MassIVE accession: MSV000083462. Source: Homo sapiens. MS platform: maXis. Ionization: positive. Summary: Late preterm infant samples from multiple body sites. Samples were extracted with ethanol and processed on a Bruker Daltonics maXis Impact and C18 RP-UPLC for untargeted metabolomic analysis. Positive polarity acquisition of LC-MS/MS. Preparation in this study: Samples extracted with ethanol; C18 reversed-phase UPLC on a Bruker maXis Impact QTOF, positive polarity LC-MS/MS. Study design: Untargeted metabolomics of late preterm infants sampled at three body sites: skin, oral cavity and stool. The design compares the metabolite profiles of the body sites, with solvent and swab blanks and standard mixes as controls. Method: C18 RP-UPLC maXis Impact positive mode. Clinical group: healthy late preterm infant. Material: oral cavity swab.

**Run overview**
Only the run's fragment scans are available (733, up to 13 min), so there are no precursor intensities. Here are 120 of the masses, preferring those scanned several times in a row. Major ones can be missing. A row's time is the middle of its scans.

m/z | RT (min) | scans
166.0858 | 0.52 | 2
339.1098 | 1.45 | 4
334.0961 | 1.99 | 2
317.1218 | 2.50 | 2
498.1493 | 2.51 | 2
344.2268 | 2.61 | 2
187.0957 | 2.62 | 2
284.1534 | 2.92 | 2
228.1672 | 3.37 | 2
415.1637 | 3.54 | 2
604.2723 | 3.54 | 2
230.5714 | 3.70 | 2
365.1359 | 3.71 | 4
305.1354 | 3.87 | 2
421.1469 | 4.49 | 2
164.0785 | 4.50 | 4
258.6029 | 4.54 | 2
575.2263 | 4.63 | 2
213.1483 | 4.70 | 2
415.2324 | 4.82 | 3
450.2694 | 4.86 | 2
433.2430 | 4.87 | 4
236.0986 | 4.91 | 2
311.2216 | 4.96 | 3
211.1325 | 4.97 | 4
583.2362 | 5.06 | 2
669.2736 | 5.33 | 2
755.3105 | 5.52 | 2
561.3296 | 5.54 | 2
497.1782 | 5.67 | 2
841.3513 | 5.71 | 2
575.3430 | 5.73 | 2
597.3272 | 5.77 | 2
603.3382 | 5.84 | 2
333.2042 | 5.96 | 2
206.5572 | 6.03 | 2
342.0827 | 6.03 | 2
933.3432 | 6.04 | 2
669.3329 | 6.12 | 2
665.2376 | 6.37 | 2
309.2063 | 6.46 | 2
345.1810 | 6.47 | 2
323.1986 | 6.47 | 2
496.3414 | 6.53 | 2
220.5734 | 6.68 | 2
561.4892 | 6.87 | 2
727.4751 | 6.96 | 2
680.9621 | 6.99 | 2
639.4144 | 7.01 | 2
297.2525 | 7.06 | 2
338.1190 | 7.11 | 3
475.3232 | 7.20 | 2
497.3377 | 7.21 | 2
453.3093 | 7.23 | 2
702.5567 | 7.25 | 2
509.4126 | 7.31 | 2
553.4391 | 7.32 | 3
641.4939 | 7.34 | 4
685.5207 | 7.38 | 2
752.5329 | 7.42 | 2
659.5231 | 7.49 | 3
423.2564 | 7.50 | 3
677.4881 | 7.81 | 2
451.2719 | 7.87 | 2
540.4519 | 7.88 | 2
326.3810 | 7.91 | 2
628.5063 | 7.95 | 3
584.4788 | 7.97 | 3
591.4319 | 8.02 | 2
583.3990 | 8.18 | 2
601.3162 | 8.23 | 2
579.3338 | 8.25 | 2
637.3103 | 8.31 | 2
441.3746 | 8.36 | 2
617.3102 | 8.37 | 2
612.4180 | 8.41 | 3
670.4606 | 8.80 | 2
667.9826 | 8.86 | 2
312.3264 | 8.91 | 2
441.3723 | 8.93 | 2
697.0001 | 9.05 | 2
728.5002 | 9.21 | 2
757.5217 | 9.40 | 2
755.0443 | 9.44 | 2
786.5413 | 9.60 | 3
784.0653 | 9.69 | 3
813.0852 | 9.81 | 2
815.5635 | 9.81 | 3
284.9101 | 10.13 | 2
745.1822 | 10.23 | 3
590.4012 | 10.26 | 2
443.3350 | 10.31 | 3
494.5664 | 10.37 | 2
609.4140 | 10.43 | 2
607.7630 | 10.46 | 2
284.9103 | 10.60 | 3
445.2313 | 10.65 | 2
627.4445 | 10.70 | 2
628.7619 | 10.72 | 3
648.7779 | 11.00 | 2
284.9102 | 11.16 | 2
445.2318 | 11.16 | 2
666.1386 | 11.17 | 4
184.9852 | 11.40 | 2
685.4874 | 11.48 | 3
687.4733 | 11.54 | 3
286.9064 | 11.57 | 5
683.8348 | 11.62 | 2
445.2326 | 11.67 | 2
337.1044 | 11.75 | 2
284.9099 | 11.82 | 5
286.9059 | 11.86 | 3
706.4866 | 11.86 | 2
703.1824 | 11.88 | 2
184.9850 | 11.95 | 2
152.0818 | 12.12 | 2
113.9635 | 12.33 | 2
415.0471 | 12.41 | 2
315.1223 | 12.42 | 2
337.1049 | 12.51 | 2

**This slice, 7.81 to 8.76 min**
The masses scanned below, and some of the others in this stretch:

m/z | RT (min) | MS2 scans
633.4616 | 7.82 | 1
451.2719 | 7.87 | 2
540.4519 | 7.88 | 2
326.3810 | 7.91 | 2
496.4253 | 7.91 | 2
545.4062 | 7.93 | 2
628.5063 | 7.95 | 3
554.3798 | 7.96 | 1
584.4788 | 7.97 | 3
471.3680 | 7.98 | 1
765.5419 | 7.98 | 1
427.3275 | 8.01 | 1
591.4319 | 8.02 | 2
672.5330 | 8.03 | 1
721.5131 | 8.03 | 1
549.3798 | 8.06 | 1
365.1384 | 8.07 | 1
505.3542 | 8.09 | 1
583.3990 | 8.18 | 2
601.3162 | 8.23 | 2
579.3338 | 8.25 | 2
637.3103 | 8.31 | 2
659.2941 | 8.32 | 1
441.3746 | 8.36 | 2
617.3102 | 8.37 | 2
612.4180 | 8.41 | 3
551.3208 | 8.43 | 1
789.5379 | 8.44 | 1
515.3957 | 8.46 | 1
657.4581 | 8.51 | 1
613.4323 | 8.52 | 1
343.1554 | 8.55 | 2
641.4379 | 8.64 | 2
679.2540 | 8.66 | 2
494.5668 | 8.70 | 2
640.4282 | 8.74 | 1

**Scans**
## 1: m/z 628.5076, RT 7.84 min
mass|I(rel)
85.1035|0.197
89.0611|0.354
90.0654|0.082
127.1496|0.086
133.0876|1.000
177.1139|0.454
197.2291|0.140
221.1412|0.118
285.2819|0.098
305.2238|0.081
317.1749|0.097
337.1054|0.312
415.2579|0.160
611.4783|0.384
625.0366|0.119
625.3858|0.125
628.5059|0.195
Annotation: Tentative composition C32H70NO10+. This scan alone may not settle the call.
Possible structures for C32H66O10 [M+NH4]+ (probability):
- CCCCCCCCCCCCCCOCCOCCOCCOCCOCCOCCOCCOCCOCCO, p=0.22
- CCCCCCCCOCCOCCOCCOCCOCCOCCOCCOCCOCCOCCCCCC, p=0.03
- something else, p=0.75
Fragment ions:
- 628.5059 precursor
- 611.4783 C32H67O10+ (loss of NH3)
- 415.2579 C18H39O10+
- 305.2238 C23H29+
- 285.2819 C18H37O2+
- 177.1139 C8H17O4+
- 133.0876 C6H13O3+
- 127.1496 C9H19+
- 89.0611 C4H9O2+

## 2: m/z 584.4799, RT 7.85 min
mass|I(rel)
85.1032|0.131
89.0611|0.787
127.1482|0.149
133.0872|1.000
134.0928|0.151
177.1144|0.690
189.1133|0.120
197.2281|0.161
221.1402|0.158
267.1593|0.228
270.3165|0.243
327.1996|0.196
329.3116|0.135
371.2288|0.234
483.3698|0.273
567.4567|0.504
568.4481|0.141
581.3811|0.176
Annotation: Tentative composition C30H66NO9+. This scan alone may not settle the call.
Fragment ions:
- 568.4481 C29H62NO9+ (loss of CH4)
- 371.2288 C16H35O9+
- 327.1996 C14H31O8+
- 270.3165 C18H40N+
- 267.1593 C15H23O4+
- 221.1402 C10H21O5+
- 197.2281 C14H29+
- 189.1133 C9H17O4+
- 133.0872 C6H13O3+
- 127.1482 C9H19+
- 89.0611 C4H9O2+
- 85.1032 C6H13+

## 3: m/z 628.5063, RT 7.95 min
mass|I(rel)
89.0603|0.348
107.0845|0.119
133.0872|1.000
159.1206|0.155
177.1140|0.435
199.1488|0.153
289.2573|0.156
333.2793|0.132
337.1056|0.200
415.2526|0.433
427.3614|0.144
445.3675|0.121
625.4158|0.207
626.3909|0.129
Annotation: Tentative composition C32H70NO10+. This scan alone may not settle the call.
Possible structures for C32H66O10 [M+NH4]+ (probability):
- CCCCCCCCCCCCCCOCCOCCOCCOCCOCCOCCOCCOCCOCCO, p=0.30
- CCCCCCCCOCCOCCOCCOCCOCCOCCOCCOCCOCCOCCCCCC, p=0.04
- CCCCCCCOCCOCCOCCOCCOCCOCCOCCOCCOCCOCCCCCCC, p=0.03
- something else, p=0.63
Fragment ions:
- 415.2526 C18H39O10+
- 333.2793 C22H37O2+
- 199.1488 C15H19+
- 177.1140 C8H17O4+
- 133.0872 C6H13O3+
- 107.0845 C8H11+
- 89.0603 C4H9O2+

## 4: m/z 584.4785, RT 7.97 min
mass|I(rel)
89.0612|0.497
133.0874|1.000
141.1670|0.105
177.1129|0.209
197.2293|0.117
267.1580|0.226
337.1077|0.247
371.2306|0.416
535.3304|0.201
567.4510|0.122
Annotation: Tentative composition C30H66NO9+. This scan alone may not settle the call.
Possible structures for C30H62O9 [M+NH4]+ (probability):
- CCCCCCCCCCCCCCOCCOCCOCCOCCOCCOCCOCCOCCO, p=0.36
- something else, p=0.64
Fragment ions:
- 567.4510 C30H63O9+ (loss of NH3)
- 371.2306 C16H35O9+
- 267.1580 C15H23O4+
- 177.1129 C8H17O4+
- 133.0874 C6H13O3+
- 89.0612 C4H9O2+

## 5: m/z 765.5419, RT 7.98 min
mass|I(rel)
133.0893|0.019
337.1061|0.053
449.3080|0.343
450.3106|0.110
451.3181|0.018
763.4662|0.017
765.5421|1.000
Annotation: Tentative composition C42H79NaO8P+. Another ion of the same compound would help confirm this.

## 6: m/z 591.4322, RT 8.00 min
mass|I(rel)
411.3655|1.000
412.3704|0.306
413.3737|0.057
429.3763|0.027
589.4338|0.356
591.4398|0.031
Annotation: C35H59O7+; most likely C35H58O7 as [M+H]+. No structure assigned. This scan alone may not settle the call.
Possible structures for C35H58O7 [M+H]+ (probability):
- CCC(CCC(C)C1CCC2C3C(=O)C=C4CC(OC5OC(CO)C(O)C(O)C5O)CCC4(C)C3CCC12C)C(C)C, p=0.34
- something else, p=0.66
Fragment ions:
- 411.3655 C29H47O+

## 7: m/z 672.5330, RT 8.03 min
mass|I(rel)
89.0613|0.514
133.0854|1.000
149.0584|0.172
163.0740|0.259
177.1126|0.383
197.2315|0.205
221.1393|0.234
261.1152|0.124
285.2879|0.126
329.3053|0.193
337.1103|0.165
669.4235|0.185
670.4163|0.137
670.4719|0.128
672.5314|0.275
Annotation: Tentative composition C34H74NO11+. This scan alone may not settle the call.
Possible structures for C34H70O11 [M+NH4]+ (probability):
- CCCCCCCCCCCCCCOCCOCCOCCOCCOCCOCCOCCOCCOCCOCCO, p=0.24
- CCCCCCCOCCOCCOCCOCCOCCOCCOCCOCCOCCOCCOCCCCCCC, p=0.04
- CCCCCCCCOCCOCCOCCOCCOCCOCCOCCOCCOCCOCCOCCCCCC, p=0.03
- something else, p=0.69
Fragment ions:
- 672.5314 precursor
- 329.3053 C20H41O3+
- 221.1393 C10H21O5+
- 177.1126 C8H17O4+
- 163.0740 C10H11O2+
- 149.0584 C9H9O2+
- 133.0854 C6H13O3+
- 89.0613 C4H9O2+

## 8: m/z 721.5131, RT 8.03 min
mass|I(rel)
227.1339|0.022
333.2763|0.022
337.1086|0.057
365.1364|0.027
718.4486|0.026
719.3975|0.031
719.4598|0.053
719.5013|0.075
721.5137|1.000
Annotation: Tentative composition C36H74NaO12+. Another ion of the same compound would help confirm this.

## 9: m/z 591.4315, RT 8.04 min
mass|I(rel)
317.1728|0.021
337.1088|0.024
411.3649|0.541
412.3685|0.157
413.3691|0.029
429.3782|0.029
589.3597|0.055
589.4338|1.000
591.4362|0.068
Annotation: Tentative composition C35H59O7+. This scan alone may not settle the call.

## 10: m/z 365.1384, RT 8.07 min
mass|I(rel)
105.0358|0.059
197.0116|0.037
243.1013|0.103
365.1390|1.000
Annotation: C20H22NaO5+; most likely C20H22O5 as [M+Na]+. No structure assigned. This scan alone may not settle the call.
Possible structures for C20H22O5 [M+Na]+ (probability):
- Di(propylene glycol) dibenzoate, CC(COCC(C)OC(=O)c1ccccc1)OC(=O)c1ccccc1, p=0.18
- 2-(2-benzoyloxypropoxy)propyl benzoate, CC(COC(=O)c1ccccc1)OCC(C)OC(=O)c1ccccc1, p=0.14
- 1-(1-benzoyloxypropoxy)propyl benzoate, CCC(OC(=O)c1ccccc1)OC(CC)OC(=O)c1ccccc1, p=0.06
- 3-(3-benzoyloxypropoxy)propyl benzoate, O=C(OCCCOCCCOC(=O)c1ccccc1)c1ccccc1, p=0.03
- something else, p=0.59

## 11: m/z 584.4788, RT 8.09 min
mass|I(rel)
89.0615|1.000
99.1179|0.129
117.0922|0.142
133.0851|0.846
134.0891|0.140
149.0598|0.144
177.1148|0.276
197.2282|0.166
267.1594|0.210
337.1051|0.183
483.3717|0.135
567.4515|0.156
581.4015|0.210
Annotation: Tentative composition C30H66NO9+. This scan alone may not settle the call.
Fragment ions:
- 567.4515 C30H63O9+ (loss of NH3)
- 267.1594 C15H23O4+
- 197.2282 C14H29+
- 149.0598 C9H9O2+
- 133.0851 C6H13O3+
- 117.0922 C6H13O2+
- 99.1179 C7H15+
- 89.0615 C4H9O2+

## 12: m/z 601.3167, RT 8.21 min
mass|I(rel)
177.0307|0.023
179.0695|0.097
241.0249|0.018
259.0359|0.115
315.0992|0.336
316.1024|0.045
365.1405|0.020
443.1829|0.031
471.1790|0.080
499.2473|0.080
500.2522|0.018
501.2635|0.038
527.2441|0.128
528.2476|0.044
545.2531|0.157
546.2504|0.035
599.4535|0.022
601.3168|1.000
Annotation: C28H51NaO10P+; most likely C28H51O10P as [M+Na]+. No structure assigned. This scan alone may not settle the call.
Fragment ions:
- 601.3168 precursor
- 545.2531 C24H43NaO10P+ (loss of C4H8)
- 527.2441 C24H41NaO9P+ (loss of C4H10O)
- 471.1790 C20H33NaO9P+
- 443.1829 C19H33NaO8P+

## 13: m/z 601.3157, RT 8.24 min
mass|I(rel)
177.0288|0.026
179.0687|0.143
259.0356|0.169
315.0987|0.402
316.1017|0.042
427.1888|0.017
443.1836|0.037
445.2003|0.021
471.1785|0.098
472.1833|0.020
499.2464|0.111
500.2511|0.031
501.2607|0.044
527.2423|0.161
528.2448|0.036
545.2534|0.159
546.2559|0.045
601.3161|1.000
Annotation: C28H51NaO10P+; most likely C28H51O10P as [M+Na]+. No structure assigned. This scan alone may not settle the call.
Fragment ions:
- 601.3161 precursor
- 545.2534 C24H43NaO10P+ (loss of C4H8)
- 527.2423 C24H41NaO9P+ (loss of C4H10O)
- 471.1785 C20H33NaO9P+
- 443.1836 C19H33NaO8P+
- 427.1888 C19H33NaO7P+
- 177.0288 C4H11NaO4P+

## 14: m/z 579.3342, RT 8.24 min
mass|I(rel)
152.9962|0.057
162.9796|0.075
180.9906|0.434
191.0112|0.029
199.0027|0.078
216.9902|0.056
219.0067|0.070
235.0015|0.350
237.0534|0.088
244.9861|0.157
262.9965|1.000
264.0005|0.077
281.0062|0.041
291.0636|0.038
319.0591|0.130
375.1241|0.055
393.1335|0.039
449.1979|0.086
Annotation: Appears at about the same time as scan 12, and together they fit one molecule, C28H51O10P, as [M+Na]+ there and [M+H]+ here. So this ion is probably C28H52O10P+.
Possible structures for C28H51O10P [M+H]+ (probability):
- CCCCOC(=O)CC(C(=O)OCCCC)P(=O)(OCCCC)C(CC(=O)OCCCC)C(=O)OCCCC (in silico), p=0.13
- something else, p=0.87
Fragment ions:
- 449.1979 C20H34O9P+
- 244.9861 C8H6O7P+
- 216.9902 C7H6O6P+
- 180.9906 C4H6O6P+
- 162.9796 C4H4O5P+
- 152.9962 C3H6O5P+

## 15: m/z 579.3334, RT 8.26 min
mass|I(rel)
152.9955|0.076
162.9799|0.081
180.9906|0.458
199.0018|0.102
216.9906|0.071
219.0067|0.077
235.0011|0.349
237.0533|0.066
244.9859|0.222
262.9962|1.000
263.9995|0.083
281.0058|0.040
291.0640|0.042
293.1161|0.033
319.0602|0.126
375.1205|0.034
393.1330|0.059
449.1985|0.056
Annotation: Elutes with scan 12, and the two masses fit one molecule, C28H51O10P, as [M+Na]+ there and [M+H]+ here. That would make the ion C28H52O10P+.
Possible structures for C28H51O10P [M+H]+ (probability):
- CCCCOC(=O)CC(C(=O)OCCCC)P(=O)(OCCCC)C(CC(=O)OCCCC)C(=O)OCCCC (in silico), p=0.13
- something else, p=0.87
Fragment ions:
- 449.1985 C20H34O9P+
- 393.1330 C16H26O9P+
- 244.9859 C8H6O7P+
- 216.9906 C7H6O6P+
- 180.9906 C4H6O6P+
- 162.9799 C4H4O5P+
- 152.9955 C3H6O5P+

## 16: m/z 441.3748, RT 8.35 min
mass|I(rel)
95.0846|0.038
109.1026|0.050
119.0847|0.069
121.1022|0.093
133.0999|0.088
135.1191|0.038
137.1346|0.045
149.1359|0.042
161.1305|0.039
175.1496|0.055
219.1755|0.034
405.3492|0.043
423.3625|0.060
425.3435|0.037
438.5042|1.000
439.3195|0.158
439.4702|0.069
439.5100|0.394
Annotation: Ion formula C30H49O2+; adduct and structure open. This scan alone may not settle the call. Much of the strong signal is not assigned to this ion.

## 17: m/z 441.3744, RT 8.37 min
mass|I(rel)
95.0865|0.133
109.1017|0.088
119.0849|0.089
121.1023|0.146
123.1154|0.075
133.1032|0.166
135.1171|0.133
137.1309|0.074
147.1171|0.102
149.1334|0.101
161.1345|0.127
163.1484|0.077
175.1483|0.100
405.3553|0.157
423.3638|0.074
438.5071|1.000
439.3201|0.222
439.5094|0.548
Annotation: Ion formula C30H49O2+; adduct and structure open. This scan alone may not settle the call. Much of the strong signal is not assigned to this ion.

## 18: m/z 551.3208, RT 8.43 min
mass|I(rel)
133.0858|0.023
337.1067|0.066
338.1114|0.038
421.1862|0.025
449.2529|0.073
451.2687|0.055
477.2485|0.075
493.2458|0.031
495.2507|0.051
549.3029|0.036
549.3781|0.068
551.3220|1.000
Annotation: Tentative composition C28H48NaO9+. Another ion of the same compound would help confirm this.
Fragment ions:
- 551.3220 precursor
- 493.2458 C24H38NaO9+ (loss of C4H10)
- 477.2485 C24H38NaO8+ (loss of C4H10O)
- 421.1862 C20H30NaO8+
- 133.0858 C6H13O3+

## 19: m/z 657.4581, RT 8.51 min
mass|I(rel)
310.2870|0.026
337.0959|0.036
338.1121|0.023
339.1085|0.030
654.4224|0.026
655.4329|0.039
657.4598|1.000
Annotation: Tentative composition C34H66NaO10+. This scan alone may not settle the call.

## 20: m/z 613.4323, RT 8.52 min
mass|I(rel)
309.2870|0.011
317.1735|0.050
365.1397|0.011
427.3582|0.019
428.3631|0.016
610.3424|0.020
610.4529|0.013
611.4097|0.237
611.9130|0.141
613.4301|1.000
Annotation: Tentative composition C32H62NaO9+. Another ion of the same compound would help confirm this.

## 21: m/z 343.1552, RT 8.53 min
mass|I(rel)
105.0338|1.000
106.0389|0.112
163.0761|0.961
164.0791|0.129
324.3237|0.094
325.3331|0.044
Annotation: [M+H]+ of C20H22O5; best candidate, uncertain: Di(propylene glycol) dibenzoate, CC(COCC(C)OC(=O)c1ccccc1)OC(=O)c1ccccc1.
Possible structures for C20H22O5 [M+H]+ (probability):
- Di(propylene glycol) dibenzoate, CC(COCC(C)OC(=O)c1ccccc1)OC(=O)c1ccccc1, p=0.61
- 2-(2-benzoyloxypropoxy)propyl benzoate, CC(COC(=O)c1ccccc1)OCC(C)OC(=O)c1ccccc1, p=0.11
- 3-(3-benzoyloxypropoxy)propyl benzoate, O=C(OCCCOCCCOC(=O)c1ccccc1)c1ccccc1, p=0.10
- 2-(1-benzoyloxypropan-2-yloxy)propyl benzoate, CC(COC(=O)c1ccccc1)OC(C)COC(=O)c1ccccc1, p=0.09
- something else, p=0.09
Fragment ions:
- 163.0761 C10H11O2+
- 105.0338 C7H5O+

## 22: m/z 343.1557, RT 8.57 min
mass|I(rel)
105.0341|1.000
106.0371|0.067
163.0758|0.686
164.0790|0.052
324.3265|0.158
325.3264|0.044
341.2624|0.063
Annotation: [M+H]+ of C20H22O5; best candidate, uncertain: Di(propylene glycol) dibenzoate, CC(COCC(C)OC(=O)c1ccccc1)OC(=O)c1ccccc1.
Possible structures for C20H22O5 [M+H]+ (probability):
- Di(propylene glycol) dibenzoate, CC(COCC(C)OC(=O)c1ccccc1)OC(=O)c1ccccc1, p=0.59
- 2-(2-benzoyloxypropoxy)propyl benzoate, CC(COC(=O)c1ccccc1)OCC(C)OC(=O)c1ccccc1, p=0.11
- 3-(3-benzoyloxypropoxy)propyl benzoate, O=C(OCCCOCCCOC(=O)c1ccccc1)c1ccccc1, p=0.10
- 2-(1-benzoyloxypropan-2-yloxy)propyl benzoate, CC(COC(=O)c1ccccc1)OC(C)COC(=O)c1ccccc1, p=0.09
- something else, p=0.11
Fragment ions:
- 163.0758 C10H11O2+
- 105.0341 C7H5O+

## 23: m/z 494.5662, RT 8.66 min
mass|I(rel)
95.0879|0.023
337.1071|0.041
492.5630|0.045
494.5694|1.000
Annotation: Ion formula C34H72N+; adduct and structure open. This scan alone may not settle the call.

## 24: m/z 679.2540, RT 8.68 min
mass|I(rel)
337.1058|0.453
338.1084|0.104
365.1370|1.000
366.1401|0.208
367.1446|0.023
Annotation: Ranked ion formulas (unconfirmed): C40H39O10+, score 0.14.

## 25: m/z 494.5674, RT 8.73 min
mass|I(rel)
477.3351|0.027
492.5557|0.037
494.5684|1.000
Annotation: Ion formula C34H72N+; adduct and structure open.

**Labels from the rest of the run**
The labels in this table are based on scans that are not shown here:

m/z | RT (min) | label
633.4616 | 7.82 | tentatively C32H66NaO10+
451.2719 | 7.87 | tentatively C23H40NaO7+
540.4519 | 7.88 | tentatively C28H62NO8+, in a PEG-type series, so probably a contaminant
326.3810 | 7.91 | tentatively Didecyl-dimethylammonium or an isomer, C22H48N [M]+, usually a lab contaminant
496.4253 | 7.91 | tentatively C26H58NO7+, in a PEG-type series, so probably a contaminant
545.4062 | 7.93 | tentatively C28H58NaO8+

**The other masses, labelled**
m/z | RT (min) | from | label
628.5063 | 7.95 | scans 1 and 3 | tentatively C32H70NO10+, in a PEG-type series, so probably a contaminant
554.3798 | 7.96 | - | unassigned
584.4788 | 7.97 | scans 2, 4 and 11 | tentatively C30H66NO9+, in a PEG-type series, so probably a contaminant
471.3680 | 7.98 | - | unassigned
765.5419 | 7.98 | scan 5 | tentatively C42H79NaO8P+
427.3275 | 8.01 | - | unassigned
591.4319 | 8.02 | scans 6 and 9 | probably C35H58O7 [M+H]+
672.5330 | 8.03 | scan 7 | tentatively C34H74NO11+, in a PEG-type series, so probably a contaminant
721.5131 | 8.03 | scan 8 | tentatively C36H74NaO12+
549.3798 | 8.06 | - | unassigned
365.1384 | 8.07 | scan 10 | probably C20H22O5 [M+Na]+
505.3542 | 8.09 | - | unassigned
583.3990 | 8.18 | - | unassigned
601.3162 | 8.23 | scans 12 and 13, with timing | probably [M+Na]+ of the molecule that gives 579.3338 (C28H51O10P)
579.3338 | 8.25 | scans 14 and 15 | probably C28H51O10P [M+H]+
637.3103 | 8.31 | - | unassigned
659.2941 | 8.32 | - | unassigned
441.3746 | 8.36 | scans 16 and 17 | probably C30H49O2+ (the spectrum may be mixed)
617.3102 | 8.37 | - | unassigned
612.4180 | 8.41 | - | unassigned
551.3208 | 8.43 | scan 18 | tentatively C28H48NaO9+
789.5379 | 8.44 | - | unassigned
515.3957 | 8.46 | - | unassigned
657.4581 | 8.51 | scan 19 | tentatively C34H66NaO10+
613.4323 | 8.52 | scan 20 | tentatively C32H62NaO9+
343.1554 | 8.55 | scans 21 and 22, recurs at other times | tentatively Di(propylene glycol) dibenzoate, C20H22O5 [M+H]+, usually a lab contaminant (perhaps background, or a peak's tail)
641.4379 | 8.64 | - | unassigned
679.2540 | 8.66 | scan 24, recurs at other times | unassigned (perhaps background, or a peak's tail)
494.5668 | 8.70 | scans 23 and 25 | probably C34H72N+
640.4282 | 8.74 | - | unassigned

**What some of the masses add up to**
- At 8.25 min, 2 masses probably come from one molecule, C28H51O10P: 579.3338 [M+H]+ and 601.3162 [M+Na]+.